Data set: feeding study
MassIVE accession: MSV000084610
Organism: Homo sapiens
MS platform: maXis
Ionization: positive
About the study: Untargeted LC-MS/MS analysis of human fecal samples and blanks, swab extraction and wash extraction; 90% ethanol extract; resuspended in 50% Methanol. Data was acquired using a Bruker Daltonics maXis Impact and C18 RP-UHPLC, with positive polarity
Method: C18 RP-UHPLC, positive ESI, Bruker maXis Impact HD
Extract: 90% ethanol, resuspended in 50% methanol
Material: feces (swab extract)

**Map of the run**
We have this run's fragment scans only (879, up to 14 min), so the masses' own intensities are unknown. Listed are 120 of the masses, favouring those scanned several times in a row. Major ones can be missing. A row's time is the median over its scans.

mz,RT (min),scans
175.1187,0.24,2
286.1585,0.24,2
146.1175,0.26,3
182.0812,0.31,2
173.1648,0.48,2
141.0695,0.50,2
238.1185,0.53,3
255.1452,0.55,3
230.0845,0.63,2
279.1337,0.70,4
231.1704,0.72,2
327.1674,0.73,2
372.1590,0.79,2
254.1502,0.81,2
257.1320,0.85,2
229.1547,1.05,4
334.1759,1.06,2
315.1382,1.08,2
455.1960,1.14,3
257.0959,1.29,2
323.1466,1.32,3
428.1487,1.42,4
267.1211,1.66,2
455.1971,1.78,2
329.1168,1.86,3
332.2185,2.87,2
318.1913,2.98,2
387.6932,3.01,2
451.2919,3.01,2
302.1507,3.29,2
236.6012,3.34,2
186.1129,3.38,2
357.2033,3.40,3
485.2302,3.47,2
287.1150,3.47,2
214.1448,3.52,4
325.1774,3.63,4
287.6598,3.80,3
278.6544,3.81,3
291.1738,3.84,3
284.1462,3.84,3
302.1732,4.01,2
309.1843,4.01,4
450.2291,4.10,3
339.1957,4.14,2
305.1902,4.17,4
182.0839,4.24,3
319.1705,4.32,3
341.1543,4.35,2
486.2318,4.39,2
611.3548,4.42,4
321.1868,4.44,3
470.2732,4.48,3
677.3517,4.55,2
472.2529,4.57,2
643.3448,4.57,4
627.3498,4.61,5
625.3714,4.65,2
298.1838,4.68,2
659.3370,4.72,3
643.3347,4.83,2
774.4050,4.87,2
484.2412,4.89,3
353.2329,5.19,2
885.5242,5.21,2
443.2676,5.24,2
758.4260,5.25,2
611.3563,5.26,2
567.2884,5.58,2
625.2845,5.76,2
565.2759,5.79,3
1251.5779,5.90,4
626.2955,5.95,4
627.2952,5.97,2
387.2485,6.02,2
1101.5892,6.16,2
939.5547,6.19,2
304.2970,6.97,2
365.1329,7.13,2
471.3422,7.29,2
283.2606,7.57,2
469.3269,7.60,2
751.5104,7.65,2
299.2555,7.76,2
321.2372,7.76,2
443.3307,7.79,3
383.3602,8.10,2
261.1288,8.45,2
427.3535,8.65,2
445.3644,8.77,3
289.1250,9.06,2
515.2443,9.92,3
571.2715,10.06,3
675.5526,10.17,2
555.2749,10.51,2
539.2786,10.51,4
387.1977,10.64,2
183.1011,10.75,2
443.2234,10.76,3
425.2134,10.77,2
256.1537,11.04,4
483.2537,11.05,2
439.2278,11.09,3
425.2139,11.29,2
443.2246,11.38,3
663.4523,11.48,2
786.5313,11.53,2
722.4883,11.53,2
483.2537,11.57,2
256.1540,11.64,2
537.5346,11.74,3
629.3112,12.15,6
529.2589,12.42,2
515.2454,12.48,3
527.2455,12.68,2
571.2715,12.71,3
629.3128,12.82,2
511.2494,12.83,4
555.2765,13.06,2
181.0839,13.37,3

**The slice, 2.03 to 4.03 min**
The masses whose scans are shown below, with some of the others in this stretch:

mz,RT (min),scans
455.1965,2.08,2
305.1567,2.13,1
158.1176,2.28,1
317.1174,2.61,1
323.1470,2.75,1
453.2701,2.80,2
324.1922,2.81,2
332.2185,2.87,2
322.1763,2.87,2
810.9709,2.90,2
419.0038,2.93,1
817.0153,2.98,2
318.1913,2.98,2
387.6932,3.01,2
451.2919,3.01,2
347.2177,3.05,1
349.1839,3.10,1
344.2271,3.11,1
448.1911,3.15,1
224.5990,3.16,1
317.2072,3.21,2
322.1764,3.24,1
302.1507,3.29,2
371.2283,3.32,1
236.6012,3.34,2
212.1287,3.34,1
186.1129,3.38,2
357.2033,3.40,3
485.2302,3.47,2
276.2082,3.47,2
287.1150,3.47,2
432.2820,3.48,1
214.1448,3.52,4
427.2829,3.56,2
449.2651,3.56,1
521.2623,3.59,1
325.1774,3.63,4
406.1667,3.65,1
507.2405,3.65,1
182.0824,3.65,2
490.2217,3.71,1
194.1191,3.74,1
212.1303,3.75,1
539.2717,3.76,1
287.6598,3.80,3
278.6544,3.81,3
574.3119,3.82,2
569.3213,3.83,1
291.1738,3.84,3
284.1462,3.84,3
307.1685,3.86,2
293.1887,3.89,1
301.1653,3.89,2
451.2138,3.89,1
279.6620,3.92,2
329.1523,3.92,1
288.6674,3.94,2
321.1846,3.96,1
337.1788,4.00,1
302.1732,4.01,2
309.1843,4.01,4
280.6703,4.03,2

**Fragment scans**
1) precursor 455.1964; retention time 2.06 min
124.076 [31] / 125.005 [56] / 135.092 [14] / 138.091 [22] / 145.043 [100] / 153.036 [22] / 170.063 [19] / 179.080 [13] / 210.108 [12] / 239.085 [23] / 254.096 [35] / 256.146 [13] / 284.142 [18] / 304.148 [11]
Ion formula probably C20H31N4O6S+.
Annotated peaks: 124.076 C7H10NO+; 125.005 C6H5OS+; 135.092 C8H11N2+; 138.091 C8H12NO+; 145.043 C5H9N2OS+; 153.036 C8H9OS+; 170.063 C8H12NOS+; 179.080 C9H11N2O2+; 254.096 C11H16N3O2S+; 284.142 C13H22N3O2S+

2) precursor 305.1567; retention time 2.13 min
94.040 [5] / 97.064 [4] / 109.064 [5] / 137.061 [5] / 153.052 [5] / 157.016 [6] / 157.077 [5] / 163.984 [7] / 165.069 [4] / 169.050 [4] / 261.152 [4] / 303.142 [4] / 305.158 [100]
Ion formula probably C12H26NaO7+. Another ion of the same compound would help confirm this.

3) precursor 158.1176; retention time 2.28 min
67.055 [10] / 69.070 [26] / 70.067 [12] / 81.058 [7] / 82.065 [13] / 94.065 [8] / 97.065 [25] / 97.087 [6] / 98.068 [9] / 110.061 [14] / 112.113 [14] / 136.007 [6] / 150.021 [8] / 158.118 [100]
C8H16NO2+; most likely C8H15NO2 as [M+H]+. No structure assigned.
Annotated peaks: 67.055 C5H7+; 69.070 C5H9+; 70.067 C4H8N+; 82.065 C5H8N+; 94.065 C6H8N+; 97.065 C6H9O+; 110.061 C6H8NO+; 112.113 C7H14N+; 158.118 C8H16NO2+ (precursor)

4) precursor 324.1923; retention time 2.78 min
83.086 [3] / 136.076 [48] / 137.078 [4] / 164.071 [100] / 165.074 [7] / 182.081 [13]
Ion formula probably C16H26N3O4+.
Annotated peaks: 136.076 C8H10NO+; 164.071 C9H10NO2+; 182.081 C9H12NO3+

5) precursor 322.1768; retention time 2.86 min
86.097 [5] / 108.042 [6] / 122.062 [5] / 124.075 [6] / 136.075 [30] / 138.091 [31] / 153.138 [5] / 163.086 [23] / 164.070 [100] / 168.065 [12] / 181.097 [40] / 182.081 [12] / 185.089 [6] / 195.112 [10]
Ion formula probably C16H24N3O4+.
Annotated peaks: 86.097 C5H12N+; 124.075 C7H10NO+; 136.075 C8H10NO+; 138.091 C8H12NO+; 153.138 C9H17N2+; 163.086 C9H11N2O+; 164.070 C9H10NO2+; 168.065 C8H10NO3+; 181.097 C9H13N2O2+; 182.081 C9H12NO3+; 195.112 C10H15N2O2+

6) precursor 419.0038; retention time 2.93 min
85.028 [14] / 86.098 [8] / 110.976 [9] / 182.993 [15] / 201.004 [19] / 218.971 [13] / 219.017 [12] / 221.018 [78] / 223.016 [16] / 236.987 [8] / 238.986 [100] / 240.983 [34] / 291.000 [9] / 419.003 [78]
Likely Sucralose, OCC1OC(OC2(CCl)OC(CCl)C(O)C2O)C(O)C(O)C1Cl or a close isomer (C12H19Cl3O8, [M+Na]+). Class: Organooxygen compounds.
Annotated peaks: 110.976 C3H5Cl2+; 223.016 C11H8ClO3+; 236.987 C6H12Cl3O3+; 240.983 C11H7Cl2O2+; 291.000 C8H13Cl2O7+; 419.003 C12H19Cl3NaO8+ (precursor)
Ranked candidates for C12H19Cl3O8 [M+Na]+: Sucralose, OCC1OC(OC2(CCl)OC(CCl)C(O)C2O)C(O)C(O)C1Cl 0.30; OC1C(CCl)OC(OC2(CCl)OC(CCl)C(O)C2O)C(O)C1O 0.18; OCC1OC(CCl)(OC2OC(CCl)C(Cl)C(O)C2O)C(O)C1O 0.12; OCC1(OC2OC(CCl)C(Cl)C(O)C2O)OC(CCl)C(O)C1O 0.11; CC1(OC2OC(CO)C(Cl)C(O)C2O)OC(C(Cl)Cl)C(O)C1O 0.08; not listed 0.21

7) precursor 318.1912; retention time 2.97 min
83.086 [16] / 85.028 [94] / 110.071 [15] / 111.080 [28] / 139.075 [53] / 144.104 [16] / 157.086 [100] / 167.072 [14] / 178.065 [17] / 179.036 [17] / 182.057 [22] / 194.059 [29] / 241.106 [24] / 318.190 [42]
A weak lead: CAR 8:1;O2, C15H27NO6, [M+H]+.
Annotated peaks: 83.086 C6H11+; 85.028 C4H5O2+; 111.080 C7H11O+; 139.075 C8H11O2+; 157.086 C8H13O3+; 241.106 C12H17O5+; 318.190 C15H28NO6+ (precursor)

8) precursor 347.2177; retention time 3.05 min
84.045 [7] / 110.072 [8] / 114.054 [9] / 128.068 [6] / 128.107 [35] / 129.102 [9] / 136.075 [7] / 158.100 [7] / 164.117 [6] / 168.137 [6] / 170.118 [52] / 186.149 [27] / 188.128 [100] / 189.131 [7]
C16H31N2O6+; most likely C16H30N2O6 as [M+H]+. No structure assigned. Class: Carboxylic acids and derivatives.
Annotated peaks: 84.045 C4H6NO+; 114.054 C5H8NO2+; 128.068 C6H10NO2+; 128.107 C7H14NO+; 129.102 C6H13N2O+; 136.075 C8H10NO+; 168.137 C10H18NO+; 170.118 C9H16NO2+; 186.149 C10H20NO2+; 188.128 C9H18NO3+

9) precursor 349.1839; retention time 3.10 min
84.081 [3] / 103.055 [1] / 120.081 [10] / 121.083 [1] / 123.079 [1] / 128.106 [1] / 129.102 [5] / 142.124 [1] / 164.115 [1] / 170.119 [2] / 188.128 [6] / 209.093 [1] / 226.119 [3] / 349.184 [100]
Ion formula probably C18H23F2N4O+. This scan alone may not settle the call.
Annotated peaks: 84.081 C5H10N+; 128.106 C7H14NO+; 129.102 C6H13N2O+
Ranked candidates for C18H22F2N4O [M+H]+: Cc1ccc(C2CC(C(F)F)n3ncc(C(=O)NC(C)C)c3N2)cc1 0.36; not listed 0.64

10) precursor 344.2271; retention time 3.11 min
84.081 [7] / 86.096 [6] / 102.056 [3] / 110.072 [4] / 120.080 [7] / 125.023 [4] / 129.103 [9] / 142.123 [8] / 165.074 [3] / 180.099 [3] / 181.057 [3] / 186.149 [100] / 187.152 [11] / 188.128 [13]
Ion formula probably C14H34NO8+. This scan alone may not settle the call.
Annotated peaks: 125.023 C6H5O3+; 186.149 C10H20NO2+; 188.128 C9H18NO3+

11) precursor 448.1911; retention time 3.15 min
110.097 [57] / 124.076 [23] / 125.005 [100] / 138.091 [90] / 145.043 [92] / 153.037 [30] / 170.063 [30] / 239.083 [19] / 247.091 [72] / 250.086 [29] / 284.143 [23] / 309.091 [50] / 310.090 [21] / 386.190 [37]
Ion formula probably C22H30N3O5S+.
Annotated peaks: 110.097 C7H12N+; 124.076 C7H10NO+; 125.005 C6H5OS+; 138.091 C8H12NO+; 145.043 C5H9N2OS+; 153.037 C8H9OS+; 170.063 C8H12NOS+; 247.091 C13H15N2OS+; 386.190 C21H28N3O2S+

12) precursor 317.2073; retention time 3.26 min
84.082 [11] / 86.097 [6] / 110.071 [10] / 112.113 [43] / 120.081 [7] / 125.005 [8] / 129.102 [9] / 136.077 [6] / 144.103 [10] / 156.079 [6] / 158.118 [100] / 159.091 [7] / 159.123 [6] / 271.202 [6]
Ion formula probably C15H29N2O5+. Class: Carboxylic acids and derivatives.
Annotated peaks: 84.082 C5H10N+; 86.097 C5H12N+; 112.113 C7H14N+; 120.081 C8H10N+; 129.102 C6H13N2O+; 136.077 C8H10NO+; 144.103 C7H14NO2+; 156.079 C11H10N+; 158.118 C8H16NO2+; 159.091 C10H11N2+; 271.202 C14H27N2O3+

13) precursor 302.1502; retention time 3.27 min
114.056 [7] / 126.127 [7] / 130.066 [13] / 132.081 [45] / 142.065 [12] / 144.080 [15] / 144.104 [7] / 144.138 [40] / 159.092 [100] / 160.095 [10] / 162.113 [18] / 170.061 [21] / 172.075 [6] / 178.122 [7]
Likely trp-pro, NC(Cc1c[nH]c2ccccc12)C(=O)N1CCCC1C(=O)O or a close isomer (C16H19N3O3, [M+H]+). Class: Carboxylic acids and derivatives.
Annotated peaks: 114.056 C5H8NO2+; 126.127 C8H16N+; 130.066 C9H8N+; 132.081 C9H10N+; 142.065 C10H8N+; 144.080 C10H10N+; 159.092 C10H11N2+; 170.061 C11H8NO+; 172.075 C11H10NO+; 178.122 C11H16NO+

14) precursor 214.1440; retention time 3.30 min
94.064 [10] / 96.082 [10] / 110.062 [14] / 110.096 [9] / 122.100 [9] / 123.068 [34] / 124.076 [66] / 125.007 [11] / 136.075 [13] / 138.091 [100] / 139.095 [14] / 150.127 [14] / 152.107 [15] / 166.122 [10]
C11H20NO3+; most likely C11H19NO3 as [M+H]+. No structure assigned.
Annotated peaks: 94.064 C6H8N+; 96.082 C6H10N+; 110.096 C7H12N+; 124.076 C7H10NO+; 136.075 C8H10NO+; 138.091 C8H12NO+; 150.127 C10H16N+; 152.107 C9H14NO+; 166.122 C10H16NO+

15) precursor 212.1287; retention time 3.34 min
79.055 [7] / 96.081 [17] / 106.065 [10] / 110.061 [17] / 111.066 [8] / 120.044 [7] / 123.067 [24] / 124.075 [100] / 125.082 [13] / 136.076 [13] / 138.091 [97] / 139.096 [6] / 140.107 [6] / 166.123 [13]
C11H18NO3+; most likely C11H17NO3 as [M+H]+. No structure assigned.
Annotated peaks: 79.055 C6H7+; 96.081 C6H10N+; 106.065 C7H8N+; 110.061 C6H8NO+; 124.075 C7H10NO+; 136.076 C8H10NO+; 138.091 C8H12NO+; 140.107 C8H14NO+; 166.123 C10H16NO+

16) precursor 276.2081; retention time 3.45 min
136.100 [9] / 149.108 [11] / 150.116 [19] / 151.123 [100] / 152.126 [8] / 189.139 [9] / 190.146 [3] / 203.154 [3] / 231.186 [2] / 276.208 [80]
Ion formula probably C16H26N3O+.
Annotated peaks: 149.108 C9H13N2+; 151.123 C9H15N2+; 189.139 C12H17N2+; 276.208 C16H26N3O+ (precursor)

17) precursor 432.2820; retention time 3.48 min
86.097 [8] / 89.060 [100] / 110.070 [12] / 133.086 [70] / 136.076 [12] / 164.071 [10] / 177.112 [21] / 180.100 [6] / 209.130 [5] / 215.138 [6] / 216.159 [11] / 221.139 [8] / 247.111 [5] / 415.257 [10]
Ion formula probably C18H42NO10+. Another ion of the same compound would help confirm this.
Annotated peaks: 89.060 C4H9O2+; 133.086 C6H13O3+; 164.071 C9H10NO2+; 177.112 C8H17O4+; 180.100 C10H14NO2+; 209.130 C16H17+; 216.159 C11H22NO3+; 221.139 C10H21O5+; 415.257 C18H39O10+

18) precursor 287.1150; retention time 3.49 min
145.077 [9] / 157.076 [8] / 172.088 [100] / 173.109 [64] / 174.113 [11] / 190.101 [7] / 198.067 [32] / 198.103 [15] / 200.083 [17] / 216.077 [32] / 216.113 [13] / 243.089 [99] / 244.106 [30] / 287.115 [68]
[M+H]+ of C14H14N4O3, probably 10-(2-hydroxyethyl)-7,8-dimethylbenzo[g]pteridine-2,4-dione, Cc1cc2nc3c(=O)[nH]c(=O)nc-3n(CCO)c2cc1C. Class: Pteridines and derivatives.
Annotated peaks: 145.077 C9H9N2+; 157.076 C10H9N2+; 173.109 C11H13N2+; 198.067 C11H8N3O+; 198.103 C12H12N3+; 216.077 C11H10N3O2+; 216.113 C12H14N3O+; 243.089 C12H11N4O2+; 244.106 C13H14N3O2+; 287.115 C14H15N4O3+ (precursor)
Ranked candidates for C14H14N4O3 [M+H]+: 10-(2-hydroxyethyl)-7,8-dimethylbenzo[g]pteridine-2,4-dione, Cc1cc2nc3c(=O)[nH]c(=O)nc-3n(CCO)c2cc1C 0.77; not listed 0.23

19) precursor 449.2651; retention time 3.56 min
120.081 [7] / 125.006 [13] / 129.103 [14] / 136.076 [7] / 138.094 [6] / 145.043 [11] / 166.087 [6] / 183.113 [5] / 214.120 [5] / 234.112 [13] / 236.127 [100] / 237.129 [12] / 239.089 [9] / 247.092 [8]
This mass peaks at the same time as that of scan 14, and together they fit one molecule, C11H19NO3, as [M+H]+ there and [2M+Na]+ here. The ion is then C22H38N2NaO6+.
Annotated peaks: 120.081 C8H10N+; 129.103 C6H13N2O+; 136.076 C8H10NO+; 166.087 C9H12NO2+

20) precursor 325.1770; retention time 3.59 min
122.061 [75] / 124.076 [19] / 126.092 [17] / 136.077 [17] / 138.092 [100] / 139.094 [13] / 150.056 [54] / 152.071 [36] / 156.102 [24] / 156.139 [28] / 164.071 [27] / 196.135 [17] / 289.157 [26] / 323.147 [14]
Ion formula probably C16H25N2O5+. The call may need more than this one scan.
Annotated peaks: 122.061 C7H8NO+; 124.076 C7H10NO+; 126.092 C7H12NO+; 136.077 C8H10NO+; 138.092 C8H12NO+; 150.056 C8H8NO2+; 152.071 C8H10NO2+; 156.102 C8H14NO2+; 156.139 C9H18NO+; 164.071 C9H10NO2+; 196.135 C11H18NO2+; 289.157 C16H21N2O3+

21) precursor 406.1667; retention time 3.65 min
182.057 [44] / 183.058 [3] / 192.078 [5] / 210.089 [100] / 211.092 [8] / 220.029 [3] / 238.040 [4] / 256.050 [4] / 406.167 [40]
Ion formula probably C19H25ClN5O3+.

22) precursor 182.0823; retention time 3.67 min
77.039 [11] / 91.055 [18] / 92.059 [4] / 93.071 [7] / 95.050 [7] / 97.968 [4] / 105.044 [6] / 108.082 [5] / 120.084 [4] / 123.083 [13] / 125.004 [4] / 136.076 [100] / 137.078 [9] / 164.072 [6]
Ion formula probably C9H12NO3+. This scan alone may not settle the call.
Annotated peaks: 77.039 C6H5+; 91.055 C7H7+; 93.071 C7H9+; 95.050 C6H7O+; 108.082 C7H10N+; 136.076 C8H10NO+; 164.072 C9H10NO2+

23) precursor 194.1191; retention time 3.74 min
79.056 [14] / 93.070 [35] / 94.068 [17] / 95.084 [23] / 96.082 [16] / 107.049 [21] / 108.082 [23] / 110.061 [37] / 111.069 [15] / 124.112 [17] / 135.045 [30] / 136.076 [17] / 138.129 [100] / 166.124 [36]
Ion formula probably C11H16NO2+.
Annotated peaks: 79.056 C6H7+; 93.070 C7H9+; 95.084 C7H11+; 96.082 C6H10N+; 107.049 C7H7O+; 108.082 C7H10N+; 110.061 C6H8NO+; 124.112 C8H14N+; 135.045 C8H7O2+; 136.076 C8H10NO+; 138.129 C9H16N+

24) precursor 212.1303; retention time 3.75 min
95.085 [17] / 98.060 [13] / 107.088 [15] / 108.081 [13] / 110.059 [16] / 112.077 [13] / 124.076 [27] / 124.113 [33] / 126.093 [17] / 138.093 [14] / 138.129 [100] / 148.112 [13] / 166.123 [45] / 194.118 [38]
Ion formula probably C11H18NO3+.
Annotated peaks: 95.085 C7H11+; 98.060 C5H8NO+; 108.081 C7H10N+; 110.059 C6H8NO+; 124.076 C7H10NO+; 124.113 C8H14N+; 138.129 C9H16N+; 148.112 C10H14N+; 166.123 C10H16NO+; 194.118 C11H16NO2+

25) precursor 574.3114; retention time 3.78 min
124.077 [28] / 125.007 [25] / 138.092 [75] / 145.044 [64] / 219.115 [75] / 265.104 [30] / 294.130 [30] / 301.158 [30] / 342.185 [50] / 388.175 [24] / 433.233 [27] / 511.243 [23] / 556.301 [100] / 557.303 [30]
C29H44N5O5S+; most likely C29H43N5O5S as [M+H]+. No structure assigned.
Annotated peaks: 124.077 C7H10NO+; 138.092 C8H12NO+; 145.044 C5H9N2OS+

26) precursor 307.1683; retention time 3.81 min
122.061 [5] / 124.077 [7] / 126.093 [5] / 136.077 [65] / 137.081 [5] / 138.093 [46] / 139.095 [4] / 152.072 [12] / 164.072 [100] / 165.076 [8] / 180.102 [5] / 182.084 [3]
Ion formula C16H23N2O4+; adduct and structure open. Much of the strong signal is not assigned to this ion.

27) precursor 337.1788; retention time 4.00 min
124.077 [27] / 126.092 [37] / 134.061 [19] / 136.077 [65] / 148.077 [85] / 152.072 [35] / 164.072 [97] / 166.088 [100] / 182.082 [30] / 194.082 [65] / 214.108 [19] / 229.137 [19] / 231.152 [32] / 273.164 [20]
Ion formula probably C17H25N2O5+.
Annotated peaks: 124.077 C7H10NO+; 126.092 C7H12NO+; 134.061 C8H8NO+; 136.077 C8H10NO+; 148.077 C9H10NO+; 182.082 C9H12NO3+; 194.082 C10H12NO3+; 214.108 C10H16NO4+

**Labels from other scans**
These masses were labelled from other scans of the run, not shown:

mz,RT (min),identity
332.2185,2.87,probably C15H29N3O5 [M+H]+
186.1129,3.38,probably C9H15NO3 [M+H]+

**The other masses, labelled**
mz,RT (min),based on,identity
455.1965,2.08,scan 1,tentatively C20H31N4O6S+
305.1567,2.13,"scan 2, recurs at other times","tentatively C12H26NaO7+ (perhaps background, or a peak's tail)"
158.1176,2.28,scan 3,probably C8H15NO2 [M+H]+
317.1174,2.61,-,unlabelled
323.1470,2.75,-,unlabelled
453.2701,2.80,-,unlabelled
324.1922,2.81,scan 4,tentatively C16H26N3O4+
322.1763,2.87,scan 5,tentatively C16H24N3O4+
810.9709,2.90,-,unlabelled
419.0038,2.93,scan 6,"likely Sucralose or an isomer, C12H19Cl3O8 [M+Na]+"
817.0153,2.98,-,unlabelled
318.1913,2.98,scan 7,"tentatively CAR 8:1;O2, C15H27NO6 [M+H]+"
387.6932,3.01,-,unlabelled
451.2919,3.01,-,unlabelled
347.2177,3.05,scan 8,probably C16H30N2O6 [M+H]+
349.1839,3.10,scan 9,tentatively C18H23F2N4O+
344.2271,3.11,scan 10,tentatively C14H34NO8+
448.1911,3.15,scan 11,tentatively C22H30N3O5S+
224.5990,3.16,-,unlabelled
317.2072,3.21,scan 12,tentatively C15H29N2O5+
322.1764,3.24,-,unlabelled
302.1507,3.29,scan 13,"likely trp-pro or an isomer, C16H19N3O3 [M+H]+"
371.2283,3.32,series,"probably a PEG-type polymer or detergent, in a series with steps of C2H4O"
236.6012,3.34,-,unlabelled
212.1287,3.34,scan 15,probably C11H17NO3 [M+H]+
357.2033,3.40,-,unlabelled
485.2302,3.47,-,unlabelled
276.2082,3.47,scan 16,tentatively C16H26N3O+
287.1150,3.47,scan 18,"likely 10-(2-hydroxyethyl)-7,8-dimethylbenzo[g]pteridine-2,4-dione, C14H14N4O3 [M+H]+"
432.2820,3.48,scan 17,tentatively C18H42NO10+
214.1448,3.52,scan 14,probably C11H19NO3 [M+H]+
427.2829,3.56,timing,probably [2M+H]+ of the molecule that gives 214.1448 (C11H19NO3)
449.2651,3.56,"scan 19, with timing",probably [2M+Na]+ of the molecule that gives 214.1448 (C11H19NO3)
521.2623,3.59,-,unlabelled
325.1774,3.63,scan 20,tentatively C16H25N2O5+
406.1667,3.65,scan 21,tentatively C19H25ClN5O3+
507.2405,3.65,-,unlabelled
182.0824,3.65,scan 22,tentatively C9H12NO3+
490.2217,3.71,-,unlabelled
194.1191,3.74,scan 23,tentatively C11H16NO2+
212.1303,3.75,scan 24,tentatively C11H18NO3+
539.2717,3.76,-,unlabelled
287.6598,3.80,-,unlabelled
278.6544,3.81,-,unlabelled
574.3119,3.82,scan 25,probably C29H43N5O5S [M+H]+
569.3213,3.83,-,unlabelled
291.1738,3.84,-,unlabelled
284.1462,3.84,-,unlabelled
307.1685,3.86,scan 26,probably C16H23N2O4+ (the spectrum may be mixed)
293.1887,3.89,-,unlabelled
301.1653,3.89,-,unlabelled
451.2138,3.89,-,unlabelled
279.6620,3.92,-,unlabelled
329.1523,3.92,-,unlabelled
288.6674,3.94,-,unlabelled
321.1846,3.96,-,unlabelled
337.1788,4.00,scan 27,tentatively C17H25N2O5+
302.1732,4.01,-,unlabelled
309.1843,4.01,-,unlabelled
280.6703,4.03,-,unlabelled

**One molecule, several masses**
- At 3.52 min, 3 masses probably come from one molecule, C11H19NO3: 214.1448 [M+H]+, 427.2829 [2M+H]+ and 449.2651 [2M+Na]+.